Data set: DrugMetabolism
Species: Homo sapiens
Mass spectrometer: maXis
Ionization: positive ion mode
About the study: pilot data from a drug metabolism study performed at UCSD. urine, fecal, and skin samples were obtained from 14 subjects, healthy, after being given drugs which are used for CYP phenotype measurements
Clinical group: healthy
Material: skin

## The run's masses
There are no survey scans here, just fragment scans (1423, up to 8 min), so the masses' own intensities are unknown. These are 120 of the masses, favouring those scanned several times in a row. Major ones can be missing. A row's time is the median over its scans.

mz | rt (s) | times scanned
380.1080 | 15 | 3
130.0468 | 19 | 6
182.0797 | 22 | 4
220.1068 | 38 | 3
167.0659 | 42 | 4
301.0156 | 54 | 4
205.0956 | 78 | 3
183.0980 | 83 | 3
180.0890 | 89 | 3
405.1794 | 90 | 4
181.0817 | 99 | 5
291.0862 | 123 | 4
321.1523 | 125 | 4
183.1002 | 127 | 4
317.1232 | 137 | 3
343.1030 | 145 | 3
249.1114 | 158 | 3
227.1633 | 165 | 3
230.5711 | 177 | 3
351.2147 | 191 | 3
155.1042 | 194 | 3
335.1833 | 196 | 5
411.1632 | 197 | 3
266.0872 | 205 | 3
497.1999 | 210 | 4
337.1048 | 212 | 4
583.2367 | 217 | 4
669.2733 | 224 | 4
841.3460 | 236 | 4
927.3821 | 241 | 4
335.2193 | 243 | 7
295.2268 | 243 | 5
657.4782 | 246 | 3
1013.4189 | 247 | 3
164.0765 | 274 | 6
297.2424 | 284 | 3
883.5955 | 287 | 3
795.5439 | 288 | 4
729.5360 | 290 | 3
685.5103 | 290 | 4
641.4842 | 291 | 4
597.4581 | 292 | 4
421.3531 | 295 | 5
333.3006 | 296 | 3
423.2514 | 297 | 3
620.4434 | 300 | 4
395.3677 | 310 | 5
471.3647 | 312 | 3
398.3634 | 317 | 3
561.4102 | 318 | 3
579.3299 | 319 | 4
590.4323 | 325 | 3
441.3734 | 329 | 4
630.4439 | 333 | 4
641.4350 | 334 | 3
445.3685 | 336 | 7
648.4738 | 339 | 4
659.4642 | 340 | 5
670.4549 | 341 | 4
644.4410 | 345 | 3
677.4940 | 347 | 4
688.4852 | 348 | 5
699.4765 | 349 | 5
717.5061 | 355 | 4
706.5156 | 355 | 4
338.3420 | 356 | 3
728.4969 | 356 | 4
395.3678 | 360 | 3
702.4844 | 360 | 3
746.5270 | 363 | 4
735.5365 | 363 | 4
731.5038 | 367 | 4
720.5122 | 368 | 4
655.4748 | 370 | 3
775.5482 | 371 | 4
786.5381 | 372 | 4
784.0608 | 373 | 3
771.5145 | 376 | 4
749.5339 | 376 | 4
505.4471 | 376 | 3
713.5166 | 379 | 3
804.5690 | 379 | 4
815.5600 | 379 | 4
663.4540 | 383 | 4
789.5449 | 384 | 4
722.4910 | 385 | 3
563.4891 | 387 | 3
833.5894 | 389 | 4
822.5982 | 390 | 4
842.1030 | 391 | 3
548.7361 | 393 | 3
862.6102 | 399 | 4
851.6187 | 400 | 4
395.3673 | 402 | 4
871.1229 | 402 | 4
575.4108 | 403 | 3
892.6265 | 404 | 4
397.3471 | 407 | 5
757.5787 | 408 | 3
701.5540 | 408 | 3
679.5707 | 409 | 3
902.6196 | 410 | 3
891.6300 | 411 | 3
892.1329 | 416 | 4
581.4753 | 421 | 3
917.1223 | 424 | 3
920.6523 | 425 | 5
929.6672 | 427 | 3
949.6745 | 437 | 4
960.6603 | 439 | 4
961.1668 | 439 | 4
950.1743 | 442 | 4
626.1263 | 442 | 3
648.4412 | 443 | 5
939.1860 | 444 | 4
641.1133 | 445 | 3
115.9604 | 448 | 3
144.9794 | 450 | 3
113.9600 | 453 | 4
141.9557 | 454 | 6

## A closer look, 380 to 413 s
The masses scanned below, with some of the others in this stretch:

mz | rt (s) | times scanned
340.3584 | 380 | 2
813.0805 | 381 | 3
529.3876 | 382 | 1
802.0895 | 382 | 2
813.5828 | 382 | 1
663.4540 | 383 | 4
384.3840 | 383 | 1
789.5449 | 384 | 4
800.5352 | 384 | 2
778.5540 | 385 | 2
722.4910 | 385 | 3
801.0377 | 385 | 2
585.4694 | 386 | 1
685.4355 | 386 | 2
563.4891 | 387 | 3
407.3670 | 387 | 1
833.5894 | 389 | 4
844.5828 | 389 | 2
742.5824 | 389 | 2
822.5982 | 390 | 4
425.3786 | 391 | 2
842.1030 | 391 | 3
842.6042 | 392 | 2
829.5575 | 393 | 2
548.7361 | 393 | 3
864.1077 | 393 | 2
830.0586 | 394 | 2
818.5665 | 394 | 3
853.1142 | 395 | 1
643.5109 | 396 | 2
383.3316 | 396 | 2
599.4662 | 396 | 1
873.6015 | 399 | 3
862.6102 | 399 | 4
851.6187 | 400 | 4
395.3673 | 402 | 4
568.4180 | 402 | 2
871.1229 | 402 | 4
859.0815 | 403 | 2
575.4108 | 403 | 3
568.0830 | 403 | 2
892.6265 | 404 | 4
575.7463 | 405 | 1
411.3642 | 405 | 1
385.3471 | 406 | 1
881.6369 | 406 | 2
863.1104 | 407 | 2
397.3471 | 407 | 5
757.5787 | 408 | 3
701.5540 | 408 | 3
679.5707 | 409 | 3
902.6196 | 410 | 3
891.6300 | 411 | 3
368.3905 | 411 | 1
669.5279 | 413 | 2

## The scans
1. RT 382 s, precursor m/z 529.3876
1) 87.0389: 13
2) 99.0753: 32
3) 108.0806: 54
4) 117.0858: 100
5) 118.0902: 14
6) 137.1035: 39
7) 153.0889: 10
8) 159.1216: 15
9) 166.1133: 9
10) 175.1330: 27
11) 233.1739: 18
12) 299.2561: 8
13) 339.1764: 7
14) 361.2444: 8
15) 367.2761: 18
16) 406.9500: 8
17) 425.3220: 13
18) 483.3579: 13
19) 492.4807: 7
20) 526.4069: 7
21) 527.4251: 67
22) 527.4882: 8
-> Tentative composition C33H53O5+. This ion alone may not settle the call. Some main peaks are unassigned, so the spectrum may be mixed.

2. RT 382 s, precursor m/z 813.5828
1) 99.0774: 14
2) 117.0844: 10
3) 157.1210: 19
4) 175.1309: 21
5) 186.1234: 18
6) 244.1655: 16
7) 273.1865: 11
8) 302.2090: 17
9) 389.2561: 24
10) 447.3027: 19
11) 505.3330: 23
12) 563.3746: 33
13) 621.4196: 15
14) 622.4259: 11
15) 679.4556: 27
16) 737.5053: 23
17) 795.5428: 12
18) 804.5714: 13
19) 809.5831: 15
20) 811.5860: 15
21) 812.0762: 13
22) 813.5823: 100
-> Tentative composition C47H83NaO7P+. This ion alone may not settle the call.

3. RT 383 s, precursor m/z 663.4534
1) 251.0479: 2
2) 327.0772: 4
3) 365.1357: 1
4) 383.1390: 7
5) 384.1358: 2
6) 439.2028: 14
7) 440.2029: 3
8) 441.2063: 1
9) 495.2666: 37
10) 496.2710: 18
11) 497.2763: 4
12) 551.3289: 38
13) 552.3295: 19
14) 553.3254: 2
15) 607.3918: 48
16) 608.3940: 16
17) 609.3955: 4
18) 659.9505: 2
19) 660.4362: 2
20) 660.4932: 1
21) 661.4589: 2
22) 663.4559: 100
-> Level 2: Tris(2,4-di-tert-butylphenyl)phosphate | C42H63O4P | [M+H]+ | CC(C)(C)c1cc(C(C)(C)C)ccc1OP(=O)(Oc1ccc(C(C)(C)C)cc1C(C)(C)C)Oc1ccc(C(C)(C)C)cc1C(C)(C)C.
Annotated peaks: 383.1390 C22H24O4P+ | 439.2028 C26H32O4P+ | 495.2666 C30H40O4P+ (loss of C12H24) | 551.3289 C34H48O4P+ (loss of C8H16) | 607.3918 C38H56O4P+ (loss of C4H8) | 663.4559 C42H64O4P+ (precursor)

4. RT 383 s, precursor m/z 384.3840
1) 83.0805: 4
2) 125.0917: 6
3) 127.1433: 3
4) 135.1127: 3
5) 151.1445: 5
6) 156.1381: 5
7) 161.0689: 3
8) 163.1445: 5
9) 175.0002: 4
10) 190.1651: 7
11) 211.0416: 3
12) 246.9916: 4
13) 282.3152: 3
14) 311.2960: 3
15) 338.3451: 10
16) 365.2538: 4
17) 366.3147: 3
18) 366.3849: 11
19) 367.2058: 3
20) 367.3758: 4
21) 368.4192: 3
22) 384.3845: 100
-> Tentative composition C24H50NO2+.

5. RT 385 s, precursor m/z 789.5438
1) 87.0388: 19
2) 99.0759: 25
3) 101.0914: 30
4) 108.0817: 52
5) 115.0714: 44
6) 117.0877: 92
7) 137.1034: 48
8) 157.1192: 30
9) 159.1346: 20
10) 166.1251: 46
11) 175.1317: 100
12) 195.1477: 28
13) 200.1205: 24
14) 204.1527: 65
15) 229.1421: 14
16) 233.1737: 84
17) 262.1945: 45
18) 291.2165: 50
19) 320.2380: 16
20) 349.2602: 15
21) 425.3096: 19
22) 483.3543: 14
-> Tentative composition C46H78O8P+. This ion alone may not settle the call.

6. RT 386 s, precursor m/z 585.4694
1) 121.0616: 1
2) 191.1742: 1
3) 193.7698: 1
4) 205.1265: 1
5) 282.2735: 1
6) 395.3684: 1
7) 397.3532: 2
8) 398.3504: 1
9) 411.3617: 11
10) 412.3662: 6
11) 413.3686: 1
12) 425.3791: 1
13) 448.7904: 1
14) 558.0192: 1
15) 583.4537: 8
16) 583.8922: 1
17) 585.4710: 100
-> Composition C32H66NaO7+; not identified further. This ion alone may not settle the call.

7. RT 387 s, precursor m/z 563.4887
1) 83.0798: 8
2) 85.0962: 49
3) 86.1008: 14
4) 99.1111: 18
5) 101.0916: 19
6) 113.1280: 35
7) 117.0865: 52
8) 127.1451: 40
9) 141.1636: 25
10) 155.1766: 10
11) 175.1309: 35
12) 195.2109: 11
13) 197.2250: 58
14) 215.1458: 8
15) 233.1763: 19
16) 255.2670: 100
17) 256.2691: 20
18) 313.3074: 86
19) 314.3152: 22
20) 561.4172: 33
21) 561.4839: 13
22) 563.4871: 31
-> C32H67O7+; most likely C32H66O7 as [M+H]+. No structure assigned. Confidence 0.91.
Annotated peaks: 141.1636 C10H21+ | 175.1309 C9H19O3+ | 195.2109 C14H27+ | 197.2250 C14H29+ | 255.2670 C17H35O+ | 313.3074 C20H41O2+
Structure candidates for C32H66O7 [M+H]+, most likely first: CCCCCCCCCCCCCCOCC(C)OCC(C)OCC(C)OCC(C)OCC(C)OCC(C)O (in silico) 19% | not listed 81%

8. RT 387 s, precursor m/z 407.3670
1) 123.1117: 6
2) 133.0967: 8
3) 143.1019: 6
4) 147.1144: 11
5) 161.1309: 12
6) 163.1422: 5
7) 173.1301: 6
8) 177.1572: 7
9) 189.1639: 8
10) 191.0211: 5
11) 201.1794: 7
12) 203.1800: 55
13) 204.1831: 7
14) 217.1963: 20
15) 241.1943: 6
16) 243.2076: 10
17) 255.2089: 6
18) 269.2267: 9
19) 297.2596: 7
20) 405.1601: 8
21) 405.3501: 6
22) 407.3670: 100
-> Tentative composition C30H47+. Confidence 0.59.
Annotated peaks: 147.1144 C11H15+ | 161.1309 C12H17+ | 173.1301 C13H17+ | 189.1639 C14H21+ | 203.1800 C15H23+ | 217.1963 C16H25+ (loss of C14H22) | 241.1943 C18H25+ (loss of C12H22) | 243.2076 C18H27+ (loss of C12H20) | 255.2089 C19H27+ (loss of C11H20) | 269.2267 C20H29+ (loss of C10H18) | 297.2596 C22H33+ (loss of C8H14) | 407.3670 C30H47+ (precursor)

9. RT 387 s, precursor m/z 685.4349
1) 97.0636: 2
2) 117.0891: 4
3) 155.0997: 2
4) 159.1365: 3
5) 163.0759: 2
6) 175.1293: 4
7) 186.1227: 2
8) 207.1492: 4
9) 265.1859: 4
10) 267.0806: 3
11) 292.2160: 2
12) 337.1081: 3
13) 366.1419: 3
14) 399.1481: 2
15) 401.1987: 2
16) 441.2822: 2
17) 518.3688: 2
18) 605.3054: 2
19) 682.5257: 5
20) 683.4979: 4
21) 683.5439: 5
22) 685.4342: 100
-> Appears at about the same time as scan 3, and the two masses fit one molecule, C42H63O4P, as [M+H]+ there and [M+Na]+ here. So this ion is probably C42H63NaO4P+.

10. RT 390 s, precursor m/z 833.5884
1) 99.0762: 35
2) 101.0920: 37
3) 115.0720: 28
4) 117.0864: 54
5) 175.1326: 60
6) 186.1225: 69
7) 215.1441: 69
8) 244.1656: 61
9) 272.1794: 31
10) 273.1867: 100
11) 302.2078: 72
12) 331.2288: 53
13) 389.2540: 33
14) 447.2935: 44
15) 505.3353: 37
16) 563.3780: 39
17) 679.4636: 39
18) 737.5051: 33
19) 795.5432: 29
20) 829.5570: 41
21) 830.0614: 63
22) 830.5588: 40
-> A weak lead: PC 40:7, C48H82NO8P, [M+H]+. What was isolated is the M+1 isotope of that ion. Confidence 0.52.

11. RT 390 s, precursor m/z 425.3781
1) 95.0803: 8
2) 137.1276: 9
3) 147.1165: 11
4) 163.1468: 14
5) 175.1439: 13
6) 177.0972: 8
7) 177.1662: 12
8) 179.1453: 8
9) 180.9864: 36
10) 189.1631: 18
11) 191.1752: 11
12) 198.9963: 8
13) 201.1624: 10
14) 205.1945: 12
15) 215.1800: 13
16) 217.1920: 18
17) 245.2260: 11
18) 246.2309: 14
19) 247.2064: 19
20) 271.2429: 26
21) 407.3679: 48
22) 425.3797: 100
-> Composition C30H49O+; not identified further. Confidence 0.99. Likely class: Prenol lipids.
Annotated peaks: 147.1165 C11H15+ | 163.1468 C12H19+ | 189.1631 C14H21+ | 201.1624 C15H21+ | 205.1945 C15H25+ | 215.1800 C16H23+ | 217.1920 C16H25+ | 245.2260 C18H29+ (loss of C12H20O) | 247.2064 C17H27O+ (loss of C13H22) | 271.2429 C20H31+ (loss of C10H18O) | 407.3679 C30H47+ (loss of H2O) | 425.3797 C30H49O+ (precursor)
Structure candidates, most likely first: Protopanaxadiol, CC(C)=CCCC(C)(O)C1CCC2(C)C1C(O)CC1C3(C)CCC(O)C(C)(C)C3CCC12C as [M+H-2H2O]+ 28% | Faradiol, CC1=CCC2(C)C(O)CC3(C)C(CCC4C5(C)CCC(O)C(C)(C)C5CCC43C)C2C1C as [M+H-H2O]+ 4% | not listed 68%

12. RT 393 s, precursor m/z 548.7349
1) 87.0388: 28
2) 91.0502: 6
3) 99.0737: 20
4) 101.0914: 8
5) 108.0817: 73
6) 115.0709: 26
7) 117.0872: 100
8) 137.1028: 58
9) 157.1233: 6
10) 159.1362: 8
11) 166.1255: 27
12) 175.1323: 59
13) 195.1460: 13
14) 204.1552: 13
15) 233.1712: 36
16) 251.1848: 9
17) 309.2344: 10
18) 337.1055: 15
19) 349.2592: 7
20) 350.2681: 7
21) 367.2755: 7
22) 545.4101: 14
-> Fragments with one fitting formula: 157.1233 C9H17O2+, 108.0817 C7H10N+. Formula: undetermined. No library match.

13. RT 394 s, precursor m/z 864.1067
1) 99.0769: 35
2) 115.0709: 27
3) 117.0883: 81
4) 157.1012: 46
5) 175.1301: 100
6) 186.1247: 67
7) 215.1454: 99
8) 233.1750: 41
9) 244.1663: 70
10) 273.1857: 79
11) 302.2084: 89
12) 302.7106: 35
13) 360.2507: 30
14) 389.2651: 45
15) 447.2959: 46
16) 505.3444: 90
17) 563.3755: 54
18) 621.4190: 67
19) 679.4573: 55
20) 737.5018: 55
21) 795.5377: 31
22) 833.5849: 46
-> Fragments with one fitting formula: 157.1012 C12H13+. Formula: undetermined. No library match.

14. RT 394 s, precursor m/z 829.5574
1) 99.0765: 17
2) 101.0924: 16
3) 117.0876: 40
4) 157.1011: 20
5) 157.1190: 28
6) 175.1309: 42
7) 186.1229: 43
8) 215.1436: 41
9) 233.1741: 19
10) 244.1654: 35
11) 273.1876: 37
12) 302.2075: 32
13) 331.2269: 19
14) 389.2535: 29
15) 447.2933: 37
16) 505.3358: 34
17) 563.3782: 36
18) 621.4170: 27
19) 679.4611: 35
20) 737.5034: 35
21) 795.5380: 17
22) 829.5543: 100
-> Fragments with one fitting formula: 157.1011 C12H13+. Formula: undetermined. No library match.

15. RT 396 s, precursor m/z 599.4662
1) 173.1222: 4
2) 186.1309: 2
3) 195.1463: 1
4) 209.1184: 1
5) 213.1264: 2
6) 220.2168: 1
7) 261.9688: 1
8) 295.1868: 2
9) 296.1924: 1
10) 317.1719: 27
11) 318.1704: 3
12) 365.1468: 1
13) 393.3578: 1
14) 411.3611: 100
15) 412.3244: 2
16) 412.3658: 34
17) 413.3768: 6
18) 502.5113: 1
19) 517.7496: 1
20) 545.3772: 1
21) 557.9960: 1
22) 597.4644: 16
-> C38H63O5+; most likely C38H62O5 as [M+H]+. No structure assigned. Confidence 0.71.
Annotated peaks: 317.1719 C19H25O4+ | 411.3611 C29H47O+ (loss of C9H16O4) | 413.3768 C29H49O+ (loss of C9H14O4)
Structure candidates for C38H62O5 [M+H]+, most likely first: CCC(CCC(C)C1CCC2C3C(=O)C=C4CC(OC(=O)CCCCCCCC(=O)O)CCC4(C)C3CCC12C)C(C)C (in silico) 15% | not listed 85%

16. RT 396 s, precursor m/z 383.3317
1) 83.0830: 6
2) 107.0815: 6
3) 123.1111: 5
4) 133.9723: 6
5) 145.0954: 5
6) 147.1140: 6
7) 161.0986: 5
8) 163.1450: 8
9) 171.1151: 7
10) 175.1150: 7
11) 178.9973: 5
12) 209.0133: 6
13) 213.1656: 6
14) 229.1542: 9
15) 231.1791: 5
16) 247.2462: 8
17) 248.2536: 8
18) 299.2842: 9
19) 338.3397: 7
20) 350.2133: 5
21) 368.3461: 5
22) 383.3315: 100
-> Tentative composition C27H43O+. A better scan would help confirm this.

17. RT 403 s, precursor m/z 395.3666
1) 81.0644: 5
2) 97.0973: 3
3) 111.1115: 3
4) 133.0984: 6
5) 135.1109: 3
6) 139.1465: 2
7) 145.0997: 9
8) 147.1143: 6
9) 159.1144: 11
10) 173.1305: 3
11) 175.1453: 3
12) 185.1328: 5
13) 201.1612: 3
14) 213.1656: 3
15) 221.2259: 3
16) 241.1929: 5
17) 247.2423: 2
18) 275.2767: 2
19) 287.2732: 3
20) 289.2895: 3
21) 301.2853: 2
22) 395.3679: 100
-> Tentative composition C29H47+. Confidence 0.84.
Annotated peaks: 139.1465 C10H19+ | 145.0997 C11H13+ | 159.1144 C12H15+ | 173.1305 C13H17+ | 185.1328 C14H17+ | 201.1612 C15H21+ (loss of C14H26) | 221.2259 C16H29+ (loss of C13H18) | 241.1929 C18H25+ (loss of C11H22) | 247.2423 C18H31+ (loss of C11H16) | 287.2732 C21H35+ (loss of C8H12) | 289.2895 C21H37+ (loss of C8H10) | 301.2853 C22H37+ (loss of C7H10) | 395.3679 C29H47+ (precursor)
Structure candidates for C29H46 [M+H]+, most likely first: C=C1CCC(C)CC1=CC=C1CCCC2(C)C1CCC2C(C)C=CC(C)C(C)C 14% | C=C1CCC2CC12C(C)C=C1CCCC2(C)C1CCC2C(C)C=CC(C)C(C)C 12% | C=C1C(C)CC2CC12CC=C1CCCC2(C)C1CCC2C(C)C=CC(C)C(C)C 4% | CC1CCC2(C)C(=CC=C3C2CCC2(C)C3CCC2C(C)C=CC(C)C(C)C)C1 4% | not listed 66%

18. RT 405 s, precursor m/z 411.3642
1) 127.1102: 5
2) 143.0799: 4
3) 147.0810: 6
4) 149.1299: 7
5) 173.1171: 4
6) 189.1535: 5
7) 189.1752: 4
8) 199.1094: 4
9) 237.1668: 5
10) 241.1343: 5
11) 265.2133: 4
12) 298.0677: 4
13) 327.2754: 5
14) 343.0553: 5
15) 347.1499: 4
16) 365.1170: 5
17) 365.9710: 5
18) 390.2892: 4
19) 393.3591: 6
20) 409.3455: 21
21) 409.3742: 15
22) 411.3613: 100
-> Tentative composition C29H47O+. A better scan would help confirm this.

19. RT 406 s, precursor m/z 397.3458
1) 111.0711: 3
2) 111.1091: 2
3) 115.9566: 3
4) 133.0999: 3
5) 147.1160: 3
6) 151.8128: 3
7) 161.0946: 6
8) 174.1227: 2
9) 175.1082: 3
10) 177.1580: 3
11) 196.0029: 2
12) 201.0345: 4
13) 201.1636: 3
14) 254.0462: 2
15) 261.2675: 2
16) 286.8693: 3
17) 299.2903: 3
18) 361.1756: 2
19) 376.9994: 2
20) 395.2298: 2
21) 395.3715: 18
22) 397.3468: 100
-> Tentative composition C28H45O+. A better scan would help confirm this.

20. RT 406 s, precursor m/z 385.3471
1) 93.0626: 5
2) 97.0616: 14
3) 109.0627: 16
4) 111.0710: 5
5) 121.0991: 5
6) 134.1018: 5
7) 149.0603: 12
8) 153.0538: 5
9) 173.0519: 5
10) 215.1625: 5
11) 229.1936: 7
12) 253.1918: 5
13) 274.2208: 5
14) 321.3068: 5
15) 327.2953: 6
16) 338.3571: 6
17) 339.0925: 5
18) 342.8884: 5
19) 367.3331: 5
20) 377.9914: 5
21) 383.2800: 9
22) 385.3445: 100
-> Tentative composition C27H45O+.

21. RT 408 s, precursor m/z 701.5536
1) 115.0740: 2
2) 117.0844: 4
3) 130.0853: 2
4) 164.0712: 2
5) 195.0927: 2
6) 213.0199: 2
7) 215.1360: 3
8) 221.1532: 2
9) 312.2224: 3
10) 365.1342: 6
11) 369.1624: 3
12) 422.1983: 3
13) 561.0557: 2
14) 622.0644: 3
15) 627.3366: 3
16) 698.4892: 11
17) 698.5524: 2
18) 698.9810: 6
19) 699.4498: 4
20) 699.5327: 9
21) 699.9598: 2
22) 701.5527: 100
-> Tentative composition C38H78NaO9+. This ion alone may not settle the call.

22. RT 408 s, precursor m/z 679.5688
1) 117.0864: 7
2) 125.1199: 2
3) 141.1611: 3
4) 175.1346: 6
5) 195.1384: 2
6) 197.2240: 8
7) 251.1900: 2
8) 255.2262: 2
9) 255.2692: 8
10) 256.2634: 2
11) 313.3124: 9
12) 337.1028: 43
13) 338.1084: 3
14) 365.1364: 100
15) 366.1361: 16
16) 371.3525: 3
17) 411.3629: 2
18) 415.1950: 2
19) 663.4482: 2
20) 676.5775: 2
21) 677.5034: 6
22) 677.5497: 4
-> Tentative composition C38H79O9+.

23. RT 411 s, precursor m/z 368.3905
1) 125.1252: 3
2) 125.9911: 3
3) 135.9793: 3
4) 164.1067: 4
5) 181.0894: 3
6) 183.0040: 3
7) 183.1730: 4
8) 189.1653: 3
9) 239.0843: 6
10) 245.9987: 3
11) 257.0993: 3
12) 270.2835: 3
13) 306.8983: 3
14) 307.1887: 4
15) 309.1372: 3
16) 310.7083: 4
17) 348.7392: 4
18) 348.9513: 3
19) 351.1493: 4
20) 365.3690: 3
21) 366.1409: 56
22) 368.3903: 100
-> Tentative composition C24H50NO+. A better scan would help confirm this.

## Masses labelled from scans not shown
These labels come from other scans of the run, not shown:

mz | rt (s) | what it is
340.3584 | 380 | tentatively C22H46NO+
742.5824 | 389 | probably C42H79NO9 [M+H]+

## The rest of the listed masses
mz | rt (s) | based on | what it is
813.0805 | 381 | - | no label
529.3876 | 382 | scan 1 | tentatively C33H53O5+ (the spectrum may be mixed)
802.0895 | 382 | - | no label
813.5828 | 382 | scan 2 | tentatively C47H83NaO7P+
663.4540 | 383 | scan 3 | putatively Tris(2,4-di-tert-butylphenyl)phosphate, C42H63O4P [M+H]+, usually a lab contaminant
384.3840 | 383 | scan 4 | tentatively C24H50NO2+
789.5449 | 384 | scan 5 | tentatively C46H78O8P+
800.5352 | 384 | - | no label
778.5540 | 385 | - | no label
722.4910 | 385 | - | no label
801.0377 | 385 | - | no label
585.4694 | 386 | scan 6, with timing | probably [M+Na]+ of the molecule that gives 563.4891 (C32H66O7)
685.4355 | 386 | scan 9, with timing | probably [M+Na]+ of the molecule that gives 663.4540 (putatively Tris(2,4-di-tert-butylphenyl)phosphate), usually a lab contaminant
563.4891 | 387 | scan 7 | probably C32H66O7 [M+H]+
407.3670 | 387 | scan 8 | tentatively C30H47+
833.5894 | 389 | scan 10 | perhaps an isotope peak of C48H83NO8P+
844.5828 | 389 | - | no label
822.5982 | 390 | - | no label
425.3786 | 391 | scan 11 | C30H49O+
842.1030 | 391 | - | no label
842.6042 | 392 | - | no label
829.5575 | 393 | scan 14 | no label
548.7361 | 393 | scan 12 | no label
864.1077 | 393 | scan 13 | no label
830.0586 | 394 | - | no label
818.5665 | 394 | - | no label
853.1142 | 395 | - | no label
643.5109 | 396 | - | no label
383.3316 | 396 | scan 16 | tentatively C27H43O+
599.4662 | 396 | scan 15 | probably C38H62O5 [M+H]+
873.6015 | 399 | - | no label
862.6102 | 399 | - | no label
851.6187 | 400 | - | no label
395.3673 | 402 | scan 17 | tentatively C29H47+
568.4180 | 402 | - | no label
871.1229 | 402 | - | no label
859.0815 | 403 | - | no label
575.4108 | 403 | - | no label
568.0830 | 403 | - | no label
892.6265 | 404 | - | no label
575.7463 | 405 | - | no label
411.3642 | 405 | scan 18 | tentatively C29H47O+
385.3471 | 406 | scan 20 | tentatively C27H45O+
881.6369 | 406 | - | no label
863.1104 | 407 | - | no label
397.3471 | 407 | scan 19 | tentatively C28H45O+
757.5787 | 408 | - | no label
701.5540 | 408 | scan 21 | tentatively C38H78NaO9+
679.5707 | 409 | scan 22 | tentatively C38H79O9+
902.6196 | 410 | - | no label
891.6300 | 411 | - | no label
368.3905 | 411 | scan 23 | tentatively C24H50NO+
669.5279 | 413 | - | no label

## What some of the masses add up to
- At 383 s, 2 masses probably come from one molecule, putatively Tris(2,4-di-tert-butylphenyl)phosphate (C42H63O4P), usually a lab contaminant: 663.4540 [M+H]+ and 685.4355 [M+Na]+.
- At 387 s, 2 masses probably come from one molecule, C32H66O7: 563.4891 [M+H]+ and 585.4694 [M+Na]+.